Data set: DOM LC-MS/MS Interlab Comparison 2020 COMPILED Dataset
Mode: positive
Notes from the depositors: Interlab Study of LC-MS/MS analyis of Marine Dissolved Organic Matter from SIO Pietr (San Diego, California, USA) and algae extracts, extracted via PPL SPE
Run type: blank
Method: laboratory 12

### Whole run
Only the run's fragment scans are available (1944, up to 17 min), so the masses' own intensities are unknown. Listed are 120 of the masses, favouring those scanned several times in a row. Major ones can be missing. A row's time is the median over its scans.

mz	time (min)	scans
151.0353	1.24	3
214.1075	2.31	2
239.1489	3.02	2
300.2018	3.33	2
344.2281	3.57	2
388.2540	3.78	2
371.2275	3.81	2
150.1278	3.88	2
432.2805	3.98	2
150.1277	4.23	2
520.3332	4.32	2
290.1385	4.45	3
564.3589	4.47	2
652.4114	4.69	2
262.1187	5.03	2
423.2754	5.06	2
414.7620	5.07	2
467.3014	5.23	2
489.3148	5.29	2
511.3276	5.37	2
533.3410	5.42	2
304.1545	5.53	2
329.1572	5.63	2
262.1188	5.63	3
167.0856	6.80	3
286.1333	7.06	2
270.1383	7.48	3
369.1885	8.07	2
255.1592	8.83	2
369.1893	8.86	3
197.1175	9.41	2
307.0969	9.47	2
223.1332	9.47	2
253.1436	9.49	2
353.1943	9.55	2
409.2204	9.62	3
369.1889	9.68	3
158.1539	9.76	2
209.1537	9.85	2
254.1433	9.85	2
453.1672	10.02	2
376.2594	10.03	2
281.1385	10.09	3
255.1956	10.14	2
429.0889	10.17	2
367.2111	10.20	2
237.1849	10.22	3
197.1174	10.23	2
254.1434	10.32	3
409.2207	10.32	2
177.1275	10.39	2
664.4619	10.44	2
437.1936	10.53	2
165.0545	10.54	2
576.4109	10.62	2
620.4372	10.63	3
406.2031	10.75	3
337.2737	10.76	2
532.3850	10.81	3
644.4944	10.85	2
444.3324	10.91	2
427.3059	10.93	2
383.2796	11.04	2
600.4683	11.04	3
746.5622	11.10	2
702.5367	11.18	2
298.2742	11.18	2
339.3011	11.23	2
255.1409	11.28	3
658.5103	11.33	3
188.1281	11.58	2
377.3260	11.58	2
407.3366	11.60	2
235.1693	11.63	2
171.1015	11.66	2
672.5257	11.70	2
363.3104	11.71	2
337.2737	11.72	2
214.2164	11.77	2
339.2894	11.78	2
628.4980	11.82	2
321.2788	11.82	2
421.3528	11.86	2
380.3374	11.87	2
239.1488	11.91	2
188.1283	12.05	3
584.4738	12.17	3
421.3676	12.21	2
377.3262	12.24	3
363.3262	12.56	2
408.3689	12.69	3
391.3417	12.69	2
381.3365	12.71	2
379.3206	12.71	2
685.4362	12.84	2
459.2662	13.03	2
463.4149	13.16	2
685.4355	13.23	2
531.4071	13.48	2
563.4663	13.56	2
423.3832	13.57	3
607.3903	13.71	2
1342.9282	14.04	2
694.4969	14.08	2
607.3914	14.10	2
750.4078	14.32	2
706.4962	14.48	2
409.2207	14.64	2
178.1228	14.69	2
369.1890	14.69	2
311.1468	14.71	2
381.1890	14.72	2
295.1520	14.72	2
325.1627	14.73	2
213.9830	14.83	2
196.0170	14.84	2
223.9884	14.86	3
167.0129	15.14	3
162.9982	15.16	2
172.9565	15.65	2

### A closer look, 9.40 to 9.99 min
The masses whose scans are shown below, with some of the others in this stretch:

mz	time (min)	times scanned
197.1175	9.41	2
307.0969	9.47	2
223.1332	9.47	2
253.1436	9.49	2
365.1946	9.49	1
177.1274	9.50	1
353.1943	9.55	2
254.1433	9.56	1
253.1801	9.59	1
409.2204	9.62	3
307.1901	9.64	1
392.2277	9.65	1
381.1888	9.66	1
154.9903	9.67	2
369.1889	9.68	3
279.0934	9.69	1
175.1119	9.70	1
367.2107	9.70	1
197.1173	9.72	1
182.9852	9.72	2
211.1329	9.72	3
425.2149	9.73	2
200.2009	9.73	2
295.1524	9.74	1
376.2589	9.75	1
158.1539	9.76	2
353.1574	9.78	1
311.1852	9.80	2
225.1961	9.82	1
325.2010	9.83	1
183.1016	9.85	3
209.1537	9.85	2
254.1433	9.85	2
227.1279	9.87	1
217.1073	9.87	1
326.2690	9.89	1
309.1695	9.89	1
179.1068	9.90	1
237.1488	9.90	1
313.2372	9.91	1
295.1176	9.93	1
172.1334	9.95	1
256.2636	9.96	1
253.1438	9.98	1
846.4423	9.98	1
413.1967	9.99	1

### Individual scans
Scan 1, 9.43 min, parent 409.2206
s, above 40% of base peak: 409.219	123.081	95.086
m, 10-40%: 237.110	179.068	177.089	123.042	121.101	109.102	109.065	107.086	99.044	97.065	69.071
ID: Best ion formula, uncertain: C20H34NaO7+.
Peaks: 69.071: C5H9+ | 95.086: C7H11+ | 97.065: C6H9O+ | 99.044: C5H7O2+ | 107.086: C8H11+ | 109.065: C7H9O+ | 109.102: C8H13+ | 123.042: C5H8NaO2+ | 177.089: C9H14NaO2+ | 179.068: C8H12NaO3+ | 237.110: C11H18NaO4+ | 409.219: C20H34NaO7+ (precursor)

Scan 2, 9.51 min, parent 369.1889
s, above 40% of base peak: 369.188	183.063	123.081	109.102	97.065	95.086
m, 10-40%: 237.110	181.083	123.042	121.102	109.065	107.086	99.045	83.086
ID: Best ion formula, uncertain: C17H30NaO7+. This ion alone may not settle the call.
Peaks: 83.086: C6H11+ | 95.086: C7H11+ | 97.065: C6H9O+ | 99.045: C5H7O2+ | 107.086: C8H11+ | 109.065: C7H9O+ | 109.102: C8H13+ | 123.042: C5H8NaO2+ | 181.083: C8H14NaO3+ | 183.063: C7H12NaO4+ | 237.110: C11H18NaO4+ | 369.188: C17H30NaO7+ (precursor)

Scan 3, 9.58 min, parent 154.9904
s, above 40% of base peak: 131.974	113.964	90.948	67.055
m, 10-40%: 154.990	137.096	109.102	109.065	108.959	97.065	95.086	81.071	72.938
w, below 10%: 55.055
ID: Reads as iron adduct ion (FeC4H7N2O+).

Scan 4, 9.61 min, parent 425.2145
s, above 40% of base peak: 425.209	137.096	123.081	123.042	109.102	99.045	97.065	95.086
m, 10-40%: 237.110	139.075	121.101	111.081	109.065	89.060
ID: Fragments with one fitting formula: 109.102 C8H13+, 95.086 C7H11+, 89.060 C4H9O2+. Candidate ion formulas, none certain: C20H34NaO8+, score 0.15.

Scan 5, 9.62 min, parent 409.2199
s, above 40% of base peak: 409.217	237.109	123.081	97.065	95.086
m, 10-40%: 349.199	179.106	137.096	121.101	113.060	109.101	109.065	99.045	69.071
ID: Mass differences fit C2H4O2 to 349.199. Fragments with one fitting formula: 109.101 C8H13+, 95.086 C7H11+, 69.071 C5H9+. Candidate ion formulas, none certain: C20H34NaO7+, score 0.14.

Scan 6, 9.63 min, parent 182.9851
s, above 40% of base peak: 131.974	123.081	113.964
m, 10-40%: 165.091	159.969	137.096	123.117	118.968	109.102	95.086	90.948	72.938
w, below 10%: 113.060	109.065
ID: Likely inorganic or metal-containing ion.

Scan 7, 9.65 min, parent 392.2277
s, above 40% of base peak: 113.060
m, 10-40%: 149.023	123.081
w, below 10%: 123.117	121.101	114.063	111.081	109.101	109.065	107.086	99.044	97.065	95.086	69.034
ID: Best ion formula, uncertain: C18H34NO8+.
Peaks: 69.034: C4H5O+ | 95.086: C7H11+ | 97.065: C6H9O+ | 99.044: C5H7O2+ | 109.065: C7H9O+ | 109.101: C8H13+ | 113.060: C6H9O2+ | 149.023: C8H5O3+
Ranked candidates for C18H30O8 [M+NH4]+: 0.15 C=C(C)C(=O)OCCOCCOCCOCCOCCOC(=O)C(=C)C | 0.85 other

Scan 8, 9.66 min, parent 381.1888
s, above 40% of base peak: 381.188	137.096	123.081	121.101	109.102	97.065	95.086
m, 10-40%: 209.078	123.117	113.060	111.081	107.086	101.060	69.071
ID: C18H30NaO7+; most likely C18H30O7 as [M+Na]+. No structure assigned.
Peaks: 69.071: C5H9+ | 95.086: C7H11+ | 97.065: C6H9O+ | 101.060: C5H9O2+ | 107.086: C8H11+ | 109.102: C8H13+ | 111.081: C7H11O+ | 113.060: C6H9O2+ | 209.078: C9H14NaO4+ | 381.188: C18H30NaO7+ (precursor)

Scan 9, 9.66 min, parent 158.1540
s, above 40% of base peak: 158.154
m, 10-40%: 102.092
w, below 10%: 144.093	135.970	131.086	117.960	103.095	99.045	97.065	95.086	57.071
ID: Ion formula C9H20NO+; adduct and structure open. This scan alone may not settle the call.
Peaks: 57.071: C4H9+ | 95.086: C7H11+ | 102.092: C5H12NO+ (loss of C4H8) | 158.154: C9H20NO+ (precursor)

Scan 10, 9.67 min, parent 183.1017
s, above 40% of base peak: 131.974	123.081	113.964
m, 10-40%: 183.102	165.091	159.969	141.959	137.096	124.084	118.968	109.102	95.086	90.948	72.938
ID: C10H15O3+; most likely C10H14O3 as [M+H]+. No structure assigned.

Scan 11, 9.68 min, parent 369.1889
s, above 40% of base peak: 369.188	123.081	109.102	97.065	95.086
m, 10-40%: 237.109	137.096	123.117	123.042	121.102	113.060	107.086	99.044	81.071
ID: Best ion formula, uncertain: C17H30NaO7+. This ion alone may not settle the call.
Peaks: 81.071: C6H9+ | 95.086: C7H11+ | 97.065: C6H9O+ | 99.044: C5H7O2+ | 107.086: C8H11+ | 109.102: C8H13+ | 113.060: C6H9O2+ | 123.042: C5H8NaO2+ | 237.109: C11H18NaO4+ | 369.188: C17H30NaO7+ (precursor)

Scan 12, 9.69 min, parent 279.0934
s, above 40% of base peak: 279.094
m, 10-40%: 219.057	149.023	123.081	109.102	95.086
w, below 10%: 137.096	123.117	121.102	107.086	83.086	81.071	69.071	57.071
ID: Best ion formula, uncertain: C18H16OP+. The call may need more than this one scan.

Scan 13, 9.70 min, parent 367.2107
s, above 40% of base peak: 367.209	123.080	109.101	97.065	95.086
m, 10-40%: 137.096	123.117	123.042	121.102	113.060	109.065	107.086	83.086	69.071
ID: Fragments with one fitting formula: 109.101 C8H13+, 107.086 C8H11+, 95.086 C7H11+, 83.086 C6H11+, 69.071 C5H9+. Candidate ion formulas, none certain: C18H32NaO6+, score 0.08. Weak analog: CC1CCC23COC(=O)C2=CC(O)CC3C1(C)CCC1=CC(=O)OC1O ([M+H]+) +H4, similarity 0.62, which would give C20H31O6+.

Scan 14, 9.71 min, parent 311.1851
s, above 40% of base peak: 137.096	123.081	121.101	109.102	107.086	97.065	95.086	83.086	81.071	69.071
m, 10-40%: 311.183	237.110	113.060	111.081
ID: Best ion formula, uncertain: C17H27O5+. This scan alone may not settle the call.
Peaks: 69.071: C5H9+ | 81.071: C6H9+ | 83.086: C6H11+ | 95.086: C7H11+ | 97.065: C6H9O+ | 107.086: C8H11+ | 109.102: C8H13+ | 111.081: C7H11O+ | 113.060: C6H9O2+ | 311.183: C17H27O5+ (precursor)

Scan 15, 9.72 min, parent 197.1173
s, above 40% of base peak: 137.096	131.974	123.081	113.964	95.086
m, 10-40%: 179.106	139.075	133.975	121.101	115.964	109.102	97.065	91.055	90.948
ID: Ion formula C11H17O3+; adduct and structure open.
Peaks: 91.055: C7H7+ | 95.086: C7H11+ | 97.065: C6H9O+ | 109.102: C8H13+ (loss of C3H4O3) | 139.075: C8H11O2+ (loss of C3H6O) | 179.106: C11H15O2+ (loss of H2O)

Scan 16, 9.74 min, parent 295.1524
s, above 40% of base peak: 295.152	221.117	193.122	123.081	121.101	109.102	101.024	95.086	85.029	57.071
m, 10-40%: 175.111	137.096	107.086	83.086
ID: Best ion formula, uncertain: C14H24NaO5+. This ion alone may not settle the call.
Peaks: 57.071: C4H9+ | 83.086: C6H11+ | 85.029: C4H5O2+ | 95.086: C7H11+ | 101.024: C4H5O3+ | 107.086: C8H11+ | 109.102: C8H13+ | 175.111: C12H15O+ | 295.152: C14H24NaO5+ (precursor)

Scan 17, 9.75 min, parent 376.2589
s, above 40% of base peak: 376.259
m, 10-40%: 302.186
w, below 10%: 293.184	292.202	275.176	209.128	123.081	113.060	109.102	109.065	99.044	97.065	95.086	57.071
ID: C21H34N3O3+; most likely C21H33N3O3 as [M+H]+. No structure assigned.
Peaks: 57.071: C4H9+ | 95.086: C7H11+ | 97.065: C6H9O+ | 99.044: C5H7O2+ | 109.065: C7H9O+ | 109.102: C8H13+ | 113.060: C6H9O2+ | 209.128: C11H17N2O2+ | 275.176: C16H23N2O2+ | 292.202: C16H26N3O2+ (loss of C5H8O) | 302.186: C17H24N3O2+ (loss of C4H10O) | 376.259: C21H34N3O3+ (precursor)
Ranked candidates for C21H33N3O3 [M+H]+: 0.38 CC(C)(C)C(=O)Nc1cc(NC(=O)C(C)(C)C)cc(NC(=O)C(C)(C)C)c1 | 0.20 16-[(aminocarbonyl)hydrazono]stachan-18-oic acid, CC12CCC3C(CCC4C(C)(C(=O)O)CCCC34C)(CC1=NNC(N)=O)C2 | 0.42 other

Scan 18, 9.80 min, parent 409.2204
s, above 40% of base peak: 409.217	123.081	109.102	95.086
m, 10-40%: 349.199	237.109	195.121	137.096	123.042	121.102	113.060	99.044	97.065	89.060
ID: Mass differences fit C2H4O2 to 349.199. Fragments with one fitting formula: 109.102 C8H13+, 95.086 C7H11+, 89.060 C4H9O2+. Candidate ion formulas, none certain: C20H34NaO7+, score 0.08.

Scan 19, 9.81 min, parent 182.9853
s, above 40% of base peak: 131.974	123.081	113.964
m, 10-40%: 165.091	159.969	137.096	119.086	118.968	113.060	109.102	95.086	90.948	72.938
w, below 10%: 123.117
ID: Likely inorganic or metal-containing ion.

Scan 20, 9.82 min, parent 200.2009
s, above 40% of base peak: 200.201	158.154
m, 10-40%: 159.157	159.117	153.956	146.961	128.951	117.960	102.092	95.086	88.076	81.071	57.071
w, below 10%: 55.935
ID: C12H26NO+; most likely C12H25NO as [M+H]+. No structure assigned.
Peaks: 57.071: C4H9+ | 81.071: C6H9+ | 88.076: C4H10NO+ | 95.086: C7H11+ | 102.092: C5H12NO+ (loss of C7H14) | 158.154: C9H20NO+ (loss of C3H6) | 200.201: C12H26NO+ (precursor)

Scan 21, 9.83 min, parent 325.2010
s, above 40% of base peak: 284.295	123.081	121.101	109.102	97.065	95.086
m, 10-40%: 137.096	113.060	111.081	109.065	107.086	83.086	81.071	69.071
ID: C18H29O5+; most likely C18H28O5 as [M+H]+. No structure assigned. This scan alone may not settle the call.
Peaks: 69.071: C5H9+ | 81.071: C6H9+ | 83.086: C6H11+ | 95.086: C7H11+ | 97.065: C6H9O+ | 107.086: C8H11+ | 109.065: C7H9O+ | 109.102: C8H13+ | 111.081: C7H11O+ | 113.060: C6H9O2+

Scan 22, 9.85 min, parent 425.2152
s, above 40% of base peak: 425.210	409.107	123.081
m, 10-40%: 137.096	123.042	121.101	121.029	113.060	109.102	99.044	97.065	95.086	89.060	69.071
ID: Fragments with one fitting formula: 109.102 C8H13+, 95.086 C7H11+, 89.060 C4H9O2+, 69.071 C5H9+.

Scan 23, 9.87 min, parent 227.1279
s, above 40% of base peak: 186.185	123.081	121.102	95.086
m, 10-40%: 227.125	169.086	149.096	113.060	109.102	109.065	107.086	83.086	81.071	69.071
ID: C12H19O4+; most likely C12H18O4 as [M+H]+. No structure assigned.
Peaks: 69.071: C5H9+ | 81.071: C6H9+ | 83.086: C6H11+ | 95.086: C7H11+ | 107.086: C8H11+ | 109.065: C7H9O+ | 109.102: C8H13+ | 113.060: C6H9O2+ | 149.096: C10H13O+ (loss of C2H6O3) | 169.086: C9H13O3+ (loss of C3H6O)

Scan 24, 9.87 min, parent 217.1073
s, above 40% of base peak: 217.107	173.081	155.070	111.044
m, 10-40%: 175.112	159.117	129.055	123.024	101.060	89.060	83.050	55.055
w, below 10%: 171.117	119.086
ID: Tentatively Lactone G (AA-DEG), O=C1CCCCC(=O)OCCOCCO1 or a related isomer (C10H16O5, [M+H]+).
Peaks: 55.055: C4H7+ | 83.050: C5H7O+ | 89.060: C4H9O2+ | 101.060: C5H9O2+ | 111.044: C6H7O2+ | 119.086: C9H11+ | 129.055: C6H9O3+ (loss of C4H8O2) | 155.070: C8H11O3+ (loss of C2H6O2) | 173.081: C8H13O4+ (loss of C2H4O) | 217.107: C10H17O5+ (precursor)
Ranked candidates for C10H16O5 [M+H]+: 0.40 Lactone G (AA-DEG), O=C1CCCCC(=O)OCCOCCO1 | 0.60 other

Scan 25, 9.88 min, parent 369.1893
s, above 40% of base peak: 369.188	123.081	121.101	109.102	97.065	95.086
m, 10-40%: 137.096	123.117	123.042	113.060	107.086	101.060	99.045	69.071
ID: Best ion formula, uncertain: C17H30NaO7+. This ion alone may not settle the call.
Peaks: 69.071: C5H9+ | 95.086: C7H11+ | 97.065: C6H9O+ | 99.045: C5H7O2+ | 101.060: C5H9O2+ | 107.086: C8H11+ | 109.102: C8H13+ | 113.060: C6H9O2+ | 123.042: C5H8NaO2+ | 369.188: C17H30NaO7+ (precursor)

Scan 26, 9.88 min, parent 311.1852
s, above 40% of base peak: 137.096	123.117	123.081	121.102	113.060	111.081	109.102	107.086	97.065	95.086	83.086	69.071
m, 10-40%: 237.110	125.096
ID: Best ion formula, uncertain: C15H28NaO5+. This ion alone may not settle the call.
Peaks: 69.071: C5H9+ | 83.086: C6H11+ | 95.086: C7H11+ | 97.065: C6H9O+ | 107.086: C8H11+ | 109.102: C8H13+ | 111.081: C7H11O+ | 113.060: C6H9O2+ | 237.110: C11H18NaO4+ (loss of C4H10O)

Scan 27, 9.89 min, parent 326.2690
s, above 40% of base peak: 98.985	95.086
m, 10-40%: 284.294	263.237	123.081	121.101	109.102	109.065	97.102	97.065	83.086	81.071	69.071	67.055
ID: Ion formula C19H36NO3+; adduct and structure open.
Peaks: 67.055: C5H7+ | 69.071: C5H9+ | 81.071: C6H9+ | 83.086: C6H11+ | 95.086: C7H11+ | 97.065: C6H9O+ | 97.102: C7H13+ | 109.065: C7H9O+ | 109.102: C8H13+ | 263.237: C18H31O+ (loss of CH5NO2)

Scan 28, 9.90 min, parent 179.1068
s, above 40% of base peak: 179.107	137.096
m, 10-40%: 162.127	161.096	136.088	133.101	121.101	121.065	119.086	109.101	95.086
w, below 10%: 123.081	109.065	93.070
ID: Ion formula C11H15O2+; adduct and structure open. Likely class: Organooxygen compounds.
Peaks: 93.070: C7H9+ (loss of C4H6O2) | 95.086: C7H11+ (loss of C4H4O2) | 109.065: C7H9O+ (loss of C4H6O) | 109.101: C8H13+ (loss of C3H2O2) | 119.086: C9H11+ (loss of C2H4O2) | 121.065: C8H9O+ (loss of C3H6O) | 133.101: C10H13+ (loss of CH2O2) | 161.096: C11H13O+ (loss of H2O) | 179.107: C11H15O2+ (precursor)

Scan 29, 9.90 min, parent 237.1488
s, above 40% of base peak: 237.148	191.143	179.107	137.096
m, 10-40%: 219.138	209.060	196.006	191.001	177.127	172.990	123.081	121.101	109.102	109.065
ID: C14H21O3+; most likely C14H20O3 as [M+H]+. No structure assigned.
Peaks: 109.065: C7H9O+ | 109.102: C8H13+ | 177.127: C12H17O+ (loss of C2H4O2) | 179.107: C11H15O2+ (loss of C3H6O) | 191.143: C13H19O+ (loss of CH2O2) | 219.138: C14H19O2+ (loss of H2O) | 237.148: C14H21O3+ (precursor)

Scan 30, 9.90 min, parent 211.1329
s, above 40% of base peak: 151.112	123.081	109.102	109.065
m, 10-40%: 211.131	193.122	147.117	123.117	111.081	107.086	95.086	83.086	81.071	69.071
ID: Ion formula C12H19O3+; adduct and structure open.
Peaks: 69.071: C5H9+ | 81.071: C6H9+ | 83.086: C6H11+ | 95.086: C7H11+ | 107.086: C8H11+ | 109.065: C7H9O+ | 109.102: C8H13+ | 111.081: C7H11O+ | 147.117: C11H15+ (loss of CH2O2 + H2O) | 151.112: C10H15O+ (loss of C2H4O2) | 193.122: C12H17O2+ (loss of H2O) | 211.131: C12H19O3+ (precursor)

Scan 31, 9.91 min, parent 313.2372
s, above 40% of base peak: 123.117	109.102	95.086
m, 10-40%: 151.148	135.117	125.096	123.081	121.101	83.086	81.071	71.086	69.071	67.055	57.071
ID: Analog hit: MG 16:1 | [M+H-H2O]+ | delta +1.9793 | +O -CH2. That gives C18H33O4+. The scaffold is a hypothesis.
Peaks: 57.071: C4H9+ | 67.055: C5H7+ | 69.071: C5H9+ | 71.086: C5H11+ | 81.071: C6H9+ | 83.086: C6H11+ | 95.086: C7H11+ | 109.102: C8H13+ | 151.148: C11H19+

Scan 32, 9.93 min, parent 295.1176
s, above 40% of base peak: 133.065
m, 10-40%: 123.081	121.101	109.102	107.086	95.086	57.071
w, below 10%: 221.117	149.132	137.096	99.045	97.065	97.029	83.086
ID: C15H19O6+; most likely C15H18O6 as [M+H]+. No structure assigned.
Peaks: 57.071: C4H9+ | 83.086: C6H11+ | 95.086: C7H11+ | 97.029: C5H5O2+ | 97.065: C6H9O+ | 99.045: C5H7O2+ | 107.086: C8H11+ | 109.102: C8H13+ | 133.065: C9H9O+ | 149.132: C11H17+ | 221.117: C13H17O3+ (loss of C2H2O3)

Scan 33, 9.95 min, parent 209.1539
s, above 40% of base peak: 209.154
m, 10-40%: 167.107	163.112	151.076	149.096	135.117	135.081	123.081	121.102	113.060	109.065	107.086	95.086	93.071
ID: Ion formula C13H21O2+; adduct and structure open.
Peaks: 93.071: C7H9+ | 95.086: C7H11+ | 107.086: C8H11+ | 109.065: C7H9O+ | 113.060: C6H9O2+ (loss of C7H12) | 135.081: C9H11O+ (loss of C4H10O) | 149.096: C10H13O+ (loss of C3H8O) | 151.076: C9H11O2+ (loss of C4H10) | 163.112: C11H15O+ (loss of C2H6O) | 167.107: C10H15O2+ (loss of C3H6) | 209.154: C13H21O2+ (precursor)

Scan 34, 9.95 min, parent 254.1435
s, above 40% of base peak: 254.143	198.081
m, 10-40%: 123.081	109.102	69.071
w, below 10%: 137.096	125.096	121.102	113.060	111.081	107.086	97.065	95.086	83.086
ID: [M+H]+ of C11H19N5S: Irgarol, CSc1nc(NC2CC2)nc(NC(C)(C)C)n1. Likely class: Triazines.
Peaks: 69.071: C5H9+ | 83.086: C6H11+ | 95.086: C7H11+ | 107.086: C8H11+ | 109.102: C8H13+ | 198.081: C7H12N5S+ (*Nc1nc(NC2CC2)nc(SC)n1) | 254.143: C11H20N5S+ (precursor)
Ranked candidates for C11H19N5S [M+H]+: 1.00 Irgarol, CSc1nc(NC2CC2)nc(NC(C)(C)C)n1 | 0.00 other

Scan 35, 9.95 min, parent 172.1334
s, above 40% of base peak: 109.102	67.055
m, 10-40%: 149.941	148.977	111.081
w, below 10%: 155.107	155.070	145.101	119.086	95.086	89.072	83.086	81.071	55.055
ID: Ion formula C9H18NO2+; adduct and structure open.
Peaks: 55.055: C4H7+ | 67.055: C5H7+ | 81.071: C6H9+ (loss of C3H9NO2) | 83.086: C6H11+ (loss of C3H7NO2) | 95.086: C7H11+ (loss of C2H7NO2) | 109.102: C8H13+ (loss of CH5NO2) | 111.081: C7H11O+ (loss of C2H7NO) | 119.086: C9H11+ (loss of 2 H2O + NH3) | 155.107: C9H15O2+ (loss of NH3)

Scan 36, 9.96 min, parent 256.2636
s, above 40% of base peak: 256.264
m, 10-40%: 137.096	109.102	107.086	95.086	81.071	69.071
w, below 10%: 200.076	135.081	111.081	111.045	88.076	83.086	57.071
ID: Ion formula C16H34NO+; adduct and structure open.
Peaks: 57.071: C4H9+ | 69.071: C5H9+ | 81.071: C6H9+ | 83.086: C6H11+ | 95.086: C7H11+ | 107.086: C8H11+ | 109.102: C8H13+ | 111.081: C7H11O+ | 256.264: C16H34NO+ (precursor)

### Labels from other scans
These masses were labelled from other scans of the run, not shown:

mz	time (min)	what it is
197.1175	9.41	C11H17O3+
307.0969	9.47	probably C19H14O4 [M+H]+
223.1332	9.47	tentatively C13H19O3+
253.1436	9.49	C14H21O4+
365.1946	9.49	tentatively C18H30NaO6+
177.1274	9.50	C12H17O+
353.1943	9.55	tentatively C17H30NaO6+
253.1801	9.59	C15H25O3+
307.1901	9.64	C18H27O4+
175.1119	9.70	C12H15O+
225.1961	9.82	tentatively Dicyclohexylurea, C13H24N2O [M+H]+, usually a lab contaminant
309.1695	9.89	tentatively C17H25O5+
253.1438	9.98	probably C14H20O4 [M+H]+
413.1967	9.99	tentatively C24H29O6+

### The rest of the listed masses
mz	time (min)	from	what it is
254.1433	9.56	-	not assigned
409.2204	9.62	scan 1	tentatively C20H34NaO7+
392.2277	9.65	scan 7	tentatively C18H34NO8+
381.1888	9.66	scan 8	probably C18H30O7 [M+Na]+
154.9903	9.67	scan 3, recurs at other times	probably an iron adduct ion (perhaps background, or a peak's tail)
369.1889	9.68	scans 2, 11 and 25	tentatively C17H30NaO7+
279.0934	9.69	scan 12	tentatively C18H16OP+
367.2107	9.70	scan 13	not assigned
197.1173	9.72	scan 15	C11H17O3+
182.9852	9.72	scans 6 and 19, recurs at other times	probably an inorganic or metal-containing ion (perhaps background, or a peak's tail)
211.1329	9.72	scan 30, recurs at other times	C12H19O3+ (perhaps background, or a peak's tail)
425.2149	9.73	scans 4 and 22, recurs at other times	not assigned (perhaps background, or a peak's tail)
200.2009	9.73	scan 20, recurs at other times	probably C12H25NO [M+H]+ (perhaps background, or a peak's tail)
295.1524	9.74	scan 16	tentatively C14H24NaO5+
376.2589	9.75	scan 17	probably C21H33N3O3 [M+H]+
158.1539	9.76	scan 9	probably C9H20NO+
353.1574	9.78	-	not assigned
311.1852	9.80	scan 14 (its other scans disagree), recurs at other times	tentatively C17H27O5+ (perhaps background, or a peak's tail)
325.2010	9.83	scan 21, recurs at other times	probably C18H28O5 [M+H]+ (perhaps background, or a peak's tail)
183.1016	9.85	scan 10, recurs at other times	probably C10H14O3 [M+H]+ (perhaps background, or a peak's tail)
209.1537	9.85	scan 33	C13H21O2+
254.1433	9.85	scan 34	Irgarol, C11H19N5S [M+H]+
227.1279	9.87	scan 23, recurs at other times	probably C12H18O4 [M+H]+ (perhaps background, or a peak's tail)
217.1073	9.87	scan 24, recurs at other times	tentatively Lactone G (AA-DEG) or an isomer, C10H16O5 [M+H]+, usually a lab contaminant (perhaps background, or a peak's tail)
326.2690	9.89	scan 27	C19H36NO3+
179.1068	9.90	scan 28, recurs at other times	C11H15O2+ (perhaps background, or a peak's tail)
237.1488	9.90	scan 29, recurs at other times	probably C14H20O3 [M+H]+ (perhaps background, or a peak's tail)
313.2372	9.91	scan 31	C18H33O4+
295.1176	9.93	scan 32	probably C15H18O6 [M+H]+
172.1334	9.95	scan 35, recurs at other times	C9H18NO2+ (perhaps background, or a peak's tail)
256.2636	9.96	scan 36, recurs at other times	C16H34NO+ (perhaps background, or a peak's tail)
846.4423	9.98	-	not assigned